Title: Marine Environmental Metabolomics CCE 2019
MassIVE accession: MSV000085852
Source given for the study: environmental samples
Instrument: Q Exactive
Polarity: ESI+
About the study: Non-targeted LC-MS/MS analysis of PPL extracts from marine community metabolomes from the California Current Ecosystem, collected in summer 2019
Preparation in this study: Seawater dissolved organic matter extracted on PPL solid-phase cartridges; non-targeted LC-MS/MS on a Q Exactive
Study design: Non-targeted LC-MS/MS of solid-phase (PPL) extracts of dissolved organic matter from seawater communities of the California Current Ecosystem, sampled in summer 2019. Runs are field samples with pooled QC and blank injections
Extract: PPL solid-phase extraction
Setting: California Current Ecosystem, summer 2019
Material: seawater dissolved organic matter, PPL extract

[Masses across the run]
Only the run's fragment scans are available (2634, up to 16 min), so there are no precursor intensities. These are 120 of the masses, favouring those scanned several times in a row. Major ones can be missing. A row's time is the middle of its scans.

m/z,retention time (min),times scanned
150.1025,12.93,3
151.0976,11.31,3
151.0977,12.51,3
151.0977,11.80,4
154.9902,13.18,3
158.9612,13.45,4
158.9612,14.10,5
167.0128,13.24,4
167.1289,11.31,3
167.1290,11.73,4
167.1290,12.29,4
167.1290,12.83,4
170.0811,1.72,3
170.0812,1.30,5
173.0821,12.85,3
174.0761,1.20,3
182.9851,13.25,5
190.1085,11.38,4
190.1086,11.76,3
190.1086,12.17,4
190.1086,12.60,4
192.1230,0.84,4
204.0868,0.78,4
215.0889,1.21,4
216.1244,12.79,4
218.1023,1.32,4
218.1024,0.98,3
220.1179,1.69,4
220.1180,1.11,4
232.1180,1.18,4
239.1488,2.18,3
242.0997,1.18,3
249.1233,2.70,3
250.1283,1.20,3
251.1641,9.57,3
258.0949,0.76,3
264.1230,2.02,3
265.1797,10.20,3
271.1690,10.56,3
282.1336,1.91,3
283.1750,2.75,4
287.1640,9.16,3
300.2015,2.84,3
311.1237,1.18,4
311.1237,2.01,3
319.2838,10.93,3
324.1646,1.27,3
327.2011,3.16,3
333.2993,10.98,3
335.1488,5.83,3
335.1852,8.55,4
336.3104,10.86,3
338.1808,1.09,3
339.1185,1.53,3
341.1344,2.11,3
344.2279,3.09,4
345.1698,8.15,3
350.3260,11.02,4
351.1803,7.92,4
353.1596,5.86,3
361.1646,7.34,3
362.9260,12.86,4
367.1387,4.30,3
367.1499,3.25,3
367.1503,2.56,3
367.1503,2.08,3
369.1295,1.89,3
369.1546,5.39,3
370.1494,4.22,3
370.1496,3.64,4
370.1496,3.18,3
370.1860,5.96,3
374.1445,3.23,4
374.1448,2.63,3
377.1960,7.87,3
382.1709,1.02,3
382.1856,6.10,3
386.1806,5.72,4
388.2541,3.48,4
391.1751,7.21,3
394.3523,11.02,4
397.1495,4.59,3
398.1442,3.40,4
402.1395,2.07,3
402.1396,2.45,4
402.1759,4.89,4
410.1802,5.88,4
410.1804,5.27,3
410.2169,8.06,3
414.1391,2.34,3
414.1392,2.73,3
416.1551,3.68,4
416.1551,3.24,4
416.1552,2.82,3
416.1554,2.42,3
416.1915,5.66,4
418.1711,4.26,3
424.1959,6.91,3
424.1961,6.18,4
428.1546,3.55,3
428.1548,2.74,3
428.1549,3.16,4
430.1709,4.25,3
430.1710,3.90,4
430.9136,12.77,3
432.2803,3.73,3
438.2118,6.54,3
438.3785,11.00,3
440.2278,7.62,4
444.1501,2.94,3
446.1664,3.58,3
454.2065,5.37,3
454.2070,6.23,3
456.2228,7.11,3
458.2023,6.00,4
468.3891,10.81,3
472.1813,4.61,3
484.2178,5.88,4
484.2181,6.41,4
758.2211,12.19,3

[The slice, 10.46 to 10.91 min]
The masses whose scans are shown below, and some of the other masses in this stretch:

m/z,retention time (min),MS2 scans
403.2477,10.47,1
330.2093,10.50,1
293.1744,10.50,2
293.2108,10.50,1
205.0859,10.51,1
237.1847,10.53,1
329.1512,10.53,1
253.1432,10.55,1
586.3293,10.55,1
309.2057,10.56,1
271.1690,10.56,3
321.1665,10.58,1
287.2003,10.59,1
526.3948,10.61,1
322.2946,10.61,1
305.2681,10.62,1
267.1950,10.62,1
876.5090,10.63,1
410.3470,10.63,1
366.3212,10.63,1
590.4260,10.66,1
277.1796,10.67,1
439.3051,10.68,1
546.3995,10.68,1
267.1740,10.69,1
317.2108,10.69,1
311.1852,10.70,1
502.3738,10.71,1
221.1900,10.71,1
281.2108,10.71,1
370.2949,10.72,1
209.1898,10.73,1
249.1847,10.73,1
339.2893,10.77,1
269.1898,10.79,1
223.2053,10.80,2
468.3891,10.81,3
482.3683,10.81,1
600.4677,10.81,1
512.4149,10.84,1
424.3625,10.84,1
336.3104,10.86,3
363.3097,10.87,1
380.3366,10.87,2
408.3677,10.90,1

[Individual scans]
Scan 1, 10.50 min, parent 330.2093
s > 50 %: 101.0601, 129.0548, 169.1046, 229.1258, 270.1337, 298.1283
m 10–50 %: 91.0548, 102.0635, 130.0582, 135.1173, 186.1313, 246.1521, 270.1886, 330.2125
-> Likely formula C17H31NO3S ([M+H]+, ion C17H32NO3S+). This scan alone may not settle the call. Confidence 0.85.
Assigned peaks:
330.2125: precursor
270.1886: C15H28NOS+ (C2H4O2 lost)
246.1521: C12H24NO2S+ (C5H8O lost)
229.1258: C12H21O2S+ (C5H11NO lost)
186.1313: C10H20NS+ (C7H12O3 lost)
169.1046: C10H17S+ (C7H15NO3 lost)
135.1173: C10H15+ (C7H17NO3S lost)
129.0548: C6H9O3+
101.0601: C5H9O2+
91.0548: C7H7+

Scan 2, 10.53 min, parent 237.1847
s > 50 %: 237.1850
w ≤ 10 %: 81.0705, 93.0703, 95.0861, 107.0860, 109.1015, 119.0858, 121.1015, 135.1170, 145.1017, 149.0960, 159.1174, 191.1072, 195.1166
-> Likely formula C15H24O2 ([M+H]+, ion C15H25O2+). Confidence 0.85.
Assigned peaks:
237.1850: precursor
159.1174: C12H15+
149.0960: C10H13O+ (C5H12O lost)
135.1170: C10H15+ (C5H10O2 lost)
121.1015: C9H13+ (C6H12O2 lost)
119.0858: C9H11+ (C6H14O2 lost)
109.1015: C8H13+ (C7H12O2 lost)
107.0860: C8H11+ (C7H14O2 lost)
95.0861: C7H11+ (C8H14O2 lost)
93.0703: C7H9+ (C8H16O2 lost)
81.0705: C6H9+ (C9H16O2 lost)
Structure candidates for C15H24O2 [M+H]+, most likely first:
Epilubimin, C=C(C)C1CCC2(C1)C(C)CC(O)CC2C=O 0.12
CC1(C)CCCC2(C)C3=C(CCC12)C(O)OC3 0.04
none of these 0.84

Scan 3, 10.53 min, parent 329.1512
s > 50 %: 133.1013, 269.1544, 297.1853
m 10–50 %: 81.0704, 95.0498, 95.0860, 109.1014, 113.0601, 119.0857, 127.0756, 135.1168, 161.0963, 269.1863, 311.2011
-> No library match. No formula scored well. By mass alone: 135.1168 C10H15+, 127.0756 C7H11O2+, 119.0857 C9H11+, 113.0601 C6H9O2+, 109.1014 C8H13+, 95.0860 C7H11+, 95.0498 C6H7O+, 81.0704 C6H9+.

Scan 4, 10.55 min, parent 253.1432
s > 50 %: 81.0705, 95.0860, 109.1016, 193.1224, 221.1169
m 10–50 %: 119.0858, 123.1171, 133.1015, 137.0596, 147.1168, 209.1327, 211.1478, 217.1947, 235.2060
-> Likely formula C14H20O4 ([M+H]+, ion C14H21O4+). Confidence 0.78.
Assigned peaks:
221.1169: C13H17O3+ (CH4O lost)
193.1224: C12H17O2+ (C2H4O2 lost)
147.1168: C11H15+ (C3H6O4 lost)
137.0596: C8H9O2+ (C6H12O2 lost)
123.1171: C9H15+ (C5H6O4 lost)
119.0858: C9H11+ (C5H10O4 lost)
109.1016: C8H13+ (C6H8O4 lost)
95.0860: C7H11+ (C7H10O4 lost)
81.0705: C6H9+ (C8H12O4 lost)

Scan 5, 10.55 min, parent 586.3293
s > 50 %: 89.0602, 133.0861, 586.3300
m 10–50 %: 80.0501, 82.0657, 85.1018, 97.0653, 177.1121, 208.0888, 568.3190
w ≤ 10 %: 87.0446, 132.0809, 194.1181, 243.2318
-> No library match. No formula scored well. Neutral losses: H2O to 568.3190. By mass alone: 132.0809 C9H10N+, 97.0653 C6H9O+, 89.0602 C4H9O2+, 87.0446 C4H7O2+, 85.1018 C6H13+, 82.0657 C5H8N+, 80.0501 C5H6N+. Commonly read as 89.0602 (polyethylene glycol unit), though other structures fit.

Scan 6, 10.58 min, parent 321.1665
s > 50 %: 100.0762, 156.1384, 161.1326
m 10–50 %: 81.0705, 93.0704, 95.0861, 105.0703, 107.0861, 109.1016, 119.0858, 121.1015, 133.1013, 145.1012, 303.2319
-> Tentative composition C16H26NaO5+. The call may need more than this one scan. Confidence 0.67.
Assigned peaks:
161.1326: C12H17+ (C4H9NaO5 lost)
121.1015: C9H13+
119.0858: C9H11+
109.1016: C8H13+
107.0861: C8H11+
105.0703: C8H9+
95.0861: C7H11+
93.0704: C7H9+
81.0705: C6H9+
Structure candidates for C16H26O5 [M+Na]+, most likely first:
CC1CCC2C(C)C(O)OC3OC4(C)CCC1C32COO4 0.06
Artemether, COC1OC2OC3(C)CCC4C(C)CCC(C1C)C24OO3 0.04
none of these 0.90

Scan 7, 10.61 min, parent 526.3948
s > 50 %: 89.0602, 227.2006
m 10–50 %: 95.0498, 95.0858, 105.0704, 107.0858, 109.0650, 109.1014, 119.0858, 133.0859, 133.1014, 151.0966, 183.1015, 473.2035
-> Likely formula C26H52O9 ([M+NH4]+, ion C26H56NO9+). This scan alone may not settle the call. Confidence 0.86.
Assigned peaks:
227.2006: C14H27O2+
183.1015: C10H15O3+
151.0966: C6H15O4+
119.0858: C9H11+
109.1014: C8H13+
109.0650: C7H9O+
107.0858: C8H11+
105.0704: C8H9+
95.0858: C7H11+
95.0498: C6H7O+
89.0602: C4H9O2+

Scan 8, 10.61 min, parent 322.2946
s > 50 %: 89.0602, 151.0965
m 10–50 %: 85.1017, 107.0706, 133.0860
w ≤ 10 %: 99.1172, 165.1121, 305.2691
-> [M+NH4]+ of C17H36O4; a weak lead is 2-[2-(2-undecoxyethoxy)ethoxy]ethanol, CCCCCCCCCCCOCCOCCOCCO or something close to it. Confidence 0.69. Likely class: Organooxygen compounds.
Assigned peaks:
305.2691: C17H37O4+ (NH3 lost)
165.1121: C7H17O4+ (C10H23N lost)
151.0965: C6H15O4+ (C11H25N lost)
107.0706: C4H11O3+
85.1017: C6H13+

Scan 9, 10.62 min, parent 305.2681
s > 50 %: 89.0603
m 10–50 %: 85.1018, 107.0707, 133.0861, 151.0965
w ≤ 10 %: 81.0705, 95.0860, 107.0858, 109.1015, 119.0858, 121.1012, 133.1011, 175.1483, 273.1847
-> Appears at about the same time as scan 8, and the two masses fit one molecule, C17H36O4, as [M+NH4]+ there and [M+H]+ here. [M+H]+ of C17H36O4; a weak lead is 2-[2-(2-undecoxyethoxy)ethoxy]ethanol, CCCCCCCCCCCOCCOCCOCCO or something close to it. Confidence 0.69. Likely class: Organooxygen compounds.
Assigned peaks:
151.0965: C6H15O4+ (C11H22 lost)
119.0858: C9H11+
109.1015: C8H13+
107.0707: C4H11O3+ (C13H26O lost)
85.1018: C6H13+

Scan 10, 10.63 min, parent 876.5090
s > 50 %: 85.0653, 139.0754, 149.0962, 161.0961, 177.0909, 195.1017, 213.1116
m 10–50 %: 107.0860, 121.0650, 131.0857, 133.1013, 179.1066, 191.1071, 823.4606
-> The ion is C47H74NO14+. Confidence 1.00.
Assigned peaks:
195.1017: C11H15O3+
191.1071: C12H15O2+
179.1066: C11H15O2+
177.0909: C11H13O2+
161.0961: C11H13O+
149.0962: C10H13O+
139.0754: C8H11O2+
131.0857: C10H11+
121.0650: C8H9O+
107.0860: C8H11+
85.0653: C5H9O+

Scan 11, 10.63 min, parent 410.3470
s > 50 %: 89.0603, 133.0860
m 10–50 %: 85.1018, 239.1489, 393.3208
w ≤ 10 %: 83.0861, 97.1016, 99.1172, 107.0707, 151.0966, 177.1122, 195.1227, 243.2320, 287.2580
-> [M+NH4]+ of C21H44O6; a weak lead is 2-[2-[2-[2-(2-undecoxyethoxy)ethoxy]ethoxy]ethoxy]ethanol, CCCCCCCCCCCOCCOCCOCCOCCOCCO or something close to it. Confidence 0.66.
Assigned peaks:
393.3208: C21H45O6+ (NH3 lost)
239.1489: C10H23O6+ (C11H25N lost)
151.0966: C6H15O4+
85.1018: C6H13+

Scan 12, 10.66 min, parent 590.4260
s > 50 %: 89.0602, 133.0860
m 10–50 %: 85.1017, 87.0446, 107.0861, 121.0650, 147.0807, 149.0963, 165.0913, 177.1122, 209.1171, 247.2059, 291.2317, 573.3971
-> [M+NH4]+ of C31H56O9; a weak lead is CCCCCCCCCc1ccc(OCCOCCOCCOCCOCCOCCOCCOCCO)cc1 or something close to it. Confidence 0.52. Likely class: Phenol ethers.
Assigned peaks:
291.2317: C19H31O2+
247.2059: C17H27O+
209.1171: C12H17O3+
165.0913: C10H13O2+
149.0963: C10H13O+
147.0807: C10H11O+
121.0650: C8H9O+
107.0861: C8H11+
87.0446: C4H7O2+
85.1017: C6H13+
Structure candidates for C31H56O9 [M+NH4]+, most likely first:
CCCCCCCCCc1ccc(OCCOCCOCCOCCOCCOCCOCCOCCO)cc1 0.30
CCCCCCC(C)(C)c1ccc(OCCOCCOCCOCCOCCOCCOCCOCCO)cc1 0.20
none of these 0.50

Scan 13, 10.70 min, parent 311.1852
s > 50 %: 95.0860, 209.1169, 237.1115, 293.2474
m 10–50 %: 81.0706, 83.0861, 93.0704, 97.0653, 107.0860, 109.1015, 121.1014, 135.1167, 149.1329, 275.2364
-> Likely formula C17H26O5 ([M+H]+, ion C17H27O5+). Confidence 0.91.
Assigned peaks:
209.1169: C12H17O3+ (C5H10O2 lost)
149.1329: C11H17+ (C6H10O5 lost)
135.1167: C10H15+ (C7H12O5 lost)
121.1014: C9H13+ (C8H14O5 lost)
109.1015: C8H13+
107.0860: C8H11+
97.0653: C6H9O+
95.0860: C7H11+
93.0704: C7H9+
83.0861: C6H11+
81.0706: C6H9+

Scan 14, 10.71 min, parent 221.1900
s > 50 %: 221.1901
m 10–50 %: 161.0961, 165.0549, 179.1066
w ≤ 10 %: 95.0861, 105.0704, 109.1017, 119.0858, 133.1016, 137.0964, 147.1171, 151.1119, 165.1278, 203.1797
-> Likely formula C15H24O ([M+H]+, ion C15H25O+). Confidence 0.98.
Assigned peaks:
221.1901: precursor
203.1797: C15H23+ (H2O lost)
165.1278: C11H17O+ (C4H8 lost)
151.1119: C10H15O+ (C5H10 lost)
147.1171: C11H15+ (C4H10O lost)
137.0964: C9H13O+ (C6H12 lost)
119.0858: C9H11+ (C6H14O lost)
109.1017: C8H13+ (C7H12O lost)
105.0704: C8H9+ (C7H16O lost)
95.0861: C7H11+ (C8H14O lost)

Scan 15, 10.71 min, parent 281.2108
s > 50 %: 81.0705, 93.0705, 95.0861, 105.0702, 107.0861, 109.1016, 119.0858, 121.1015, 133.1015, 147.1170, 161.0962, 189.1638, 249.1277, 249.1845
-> The ion is C17H29O3+. Confidence 1.00.
Assigned peaks:
189.1638: C14H21+ (C3H8O3 lost)
147.1170: C11H15+ (C6H14O3 lost)
121.1015: C9H13+ (C8H16O3 lost)
119.0858: C9H11+ (C8H18O3 lost)
109.1016: C8H13+ (C9H16O3 lost)
107.0861: C8H11+ (C9H18O3 lost)
105.0702: C8H9+ (C9H20O3 lost)
95.0861: C7H11+ (C10H18O3 lost)
93.0705: C7H9+ (C10H20O3 lost)
81.0705: C6H9+

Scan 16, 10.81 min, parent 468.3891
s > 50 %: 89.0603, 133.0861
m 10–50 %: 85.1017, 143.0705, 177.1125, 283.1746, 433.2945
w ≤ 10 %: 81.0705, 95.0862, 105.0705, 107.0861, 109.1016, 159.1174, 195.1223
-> Likely formula C24H50O7 ([M+NH4]+, ion C24H54NO7+). This scan alone may not settle the call. Confidence 0.83.
Assigned peaks:
195.1223: C8H19O5+
159.1174: C12H15+
143.0705: C7H11O3+
109.1016: C8H13+
107.0861: C8H11+
105.0705: C8H9+
95.0862: C7H11+
85.1017: C6H13+
81.0705: C6H9+
Structure candidates for C24H50O7 [M+NH4]+, most likely first:
Hexaethylene glycol monododecyl ether, CCCCCCCCCCCCOCCOCCOCCOCCOCCOCCO 0.37
none of these 0.63

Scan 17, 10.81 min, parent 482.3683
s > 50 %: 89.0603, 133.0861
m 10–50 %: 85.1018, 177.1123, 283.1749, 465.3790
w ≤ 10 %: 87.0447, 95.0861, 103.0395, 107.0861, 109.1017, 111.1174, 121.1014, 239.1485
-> Likely formula C24H48O8 ([M+NH4]+, ion C24H52NO8+). Confidence 0.79.
Assigned peaks:
283.1749: C12H27O7+ (C12H25NO lost)
177.1123: C8H17O4+
121.1014: C9H13+
111.1174: C8H15+
109.1017: C8H13+
107.0861: C8H11+
103.0395: C4H7O3+
95.0861: C7H11+
89.0603: C4H9O2+
87.0447: C4H7O2+
85.1018: C6H13+
Structure candidates for C24H48O8 [M+NH4]+, most likely first:
3,6,9,12,15,18-Hexaoxatriacontanoic acid, CCCCCCCCCCCCOCCOCCOCCOCCOCCOCC(=O)O 0.24
none of these 0.76

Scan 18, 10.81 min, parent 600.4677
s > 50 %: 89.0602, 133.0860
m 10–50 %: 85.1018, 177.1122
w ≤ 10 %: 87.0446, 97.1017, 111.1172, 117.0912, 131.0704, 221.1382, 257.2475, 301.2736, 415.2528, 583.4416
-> [M+NH4]+ of C30H62O10; a weak lead is CCCCCCCCCCOCC(C)OCC(C)OCCOCCOCCOCCOCCOCCOCCO or something close to it. Confidence 0.52. Likely class: Organooxygen compounds.
Assigned peaks:
583.4416: C30H63O10+ (NH3 lost)
257.2475: C16H33O2+
177.1122: C8H17O4+
117.0912: C6H13O2+
97.1017: C7H13+
89.0602: C4H9O2+
87.0446: C4H7O2+
85.1018: C6H13+
Structure candidates for C30H62O10 [M+NH4]+, most likely first:
CCCCCCCCCCOCC(C)OCC(C)OCCOCCOCCOCCOCCOCCOCCO 0.40
Polidocanol, CCCCCCCCCCCCOCCOCCOCCOCCOCCOCCOCCOCCOCCO 0.03
none of these 0.57

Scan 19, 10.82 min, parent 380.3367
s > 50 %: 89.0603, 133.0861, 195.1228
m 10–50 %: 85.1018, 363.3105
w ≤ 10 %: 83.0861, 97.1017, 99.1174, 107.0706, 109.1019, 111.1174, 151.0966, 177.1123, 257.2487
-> [M+NH4]+ of C20H42O5; probably 3,6,9,12-Tetraoxatetracosan-1-ol, CCCCCCCCCCCCOCCOCCOCCOCCO or a near isomer. Confidence 0.83. Likely class: Organooxygen compounds.
Assigned peaks:
363.3105: C20H43O5+ (NH3 lost)
195.1228: C8H19O5+ (C12H27N lost)
151.0966: C6H15O4+
107.0706: C4H11O3+
85.1018: C6H13+

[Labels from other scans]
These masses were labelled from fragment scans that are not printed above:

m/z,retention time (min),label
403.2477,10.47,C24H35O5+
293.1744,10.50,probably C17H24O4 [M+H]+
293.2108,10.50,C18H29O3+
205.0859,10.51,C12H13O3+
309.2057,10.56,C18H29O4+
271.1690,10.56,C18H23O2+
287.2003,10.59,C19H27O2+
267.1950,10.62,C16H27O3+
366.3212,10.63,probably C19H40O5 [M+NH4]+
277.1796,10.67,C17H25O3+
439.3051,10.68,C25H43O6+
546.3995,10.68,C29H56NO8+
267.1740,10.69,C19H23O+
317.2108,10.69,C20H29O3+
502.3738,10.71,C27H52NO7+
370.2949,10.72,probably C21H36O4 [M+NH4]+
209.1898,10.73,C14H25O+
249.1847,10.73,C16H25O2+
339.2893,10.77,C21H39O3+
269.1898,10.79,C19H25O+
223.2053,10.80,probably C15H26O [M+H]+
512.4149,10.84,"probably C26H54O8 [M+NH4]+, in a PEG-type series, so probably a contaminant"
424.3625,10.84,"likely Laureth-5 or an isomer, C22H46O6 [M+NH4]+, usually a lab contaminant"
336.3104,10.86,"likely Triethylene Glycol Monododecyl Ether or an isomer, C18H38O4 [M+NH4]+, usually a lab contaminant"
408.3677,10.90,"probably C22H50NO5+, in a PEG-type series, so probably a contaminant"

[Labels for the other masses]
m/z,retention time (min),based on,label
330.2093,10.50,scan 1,probably C17H31NO3S [M+H]+
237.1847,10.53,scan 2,probably C15H24O2 [M+H]+
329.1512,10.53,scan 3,unknown
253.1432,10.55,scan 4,probably C14H20O4 [M+H]+
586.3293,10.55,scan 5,unknown
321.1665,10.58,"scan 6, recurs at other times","tentatively C16H26NaO5+ (perhaps background, or a peak's tail)"
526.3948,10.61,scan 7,probably C26H52O9 [M+NH4]+
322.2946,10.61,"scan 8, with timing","probably [M+NH4]+ of the molecule that gives 305.2681 (tentatively 2-[2-(2-undecoxyethoxy)ethoxy]ethanol or an isomer), usually a lab contaminant"
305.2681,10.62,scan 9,"tentatively 2-[2-(2-undecoxyethoxy)ethoxy]ethanol or an isomer, C17H36O4 [M+H]+, usually a lab contaminant"
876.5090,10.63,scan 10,C47H74NO14+
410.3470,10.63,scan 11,"tentatively 2-[2-[2-[2-(2-undecoxyethoxy)ethoxy]ethoxy]ethoxy]ethanol or an isomer, C21H44O6 [M+NH4]+, usually a lab contaminant"
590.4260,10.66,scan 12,"tentatively CCCCCCCCCc1ccc(OCCOCCOCCOCCOCCOCCOCCOCCO)cc1 or an isomer, C31H56O9 [M+NH4]+, usually a lab contaminant"
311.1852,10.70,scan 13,probably C17H26O5 [M+H]+
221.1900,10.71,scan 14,probably C15H24O [M+H]+
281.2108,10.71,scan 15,C17H29O3+
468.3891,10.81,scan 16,"probably C24H50O7 [M+NH4]+, in a PEG-type series, so probably a contaminant"
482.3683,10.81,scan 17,probably C24H48O8 [M+NH4]+
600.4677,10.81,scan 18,"tentatively CCCCCCCCCCOCC(C)OCC(C)OCCOCCOCCOCCOCCOCCOCCO or an isomer, C30H62O10 [M+NH4]+, usually a lab contaminant"
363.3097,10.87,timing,"probably [M+H]+ of the molecule that gives 380.3366 (likely 3,6,9,12-Tetraoxatetracosan-1-ol or an isomer), usually a lab contaminant"
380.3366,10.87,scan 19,"likely 3,6,9,12-Tetraoxatetracosan-1-ol or an isomer, C20H42O5 [M+NH4]+, usually a lab contaminant"

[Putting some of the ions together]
- At 10.62 min, 2 masses probably come from one molecule, tentatively 2-[2-(2-undecoxyethoxy)ethoxy]ethanol or an isomer (C17H36O4), usually a lab contaminant: 305.2681 [M+H]+ and 322.2946 [M+NH4]+.
- At 10.87 min, 2 masses probably come from one molecule, likely 3,6,9,12-Tetraoxatetracosan-1-ol or an isomer (C20H42O5), usually a lab contaminant: 380.3366 [M+NH4]+ and 363.3097 [M+H]+.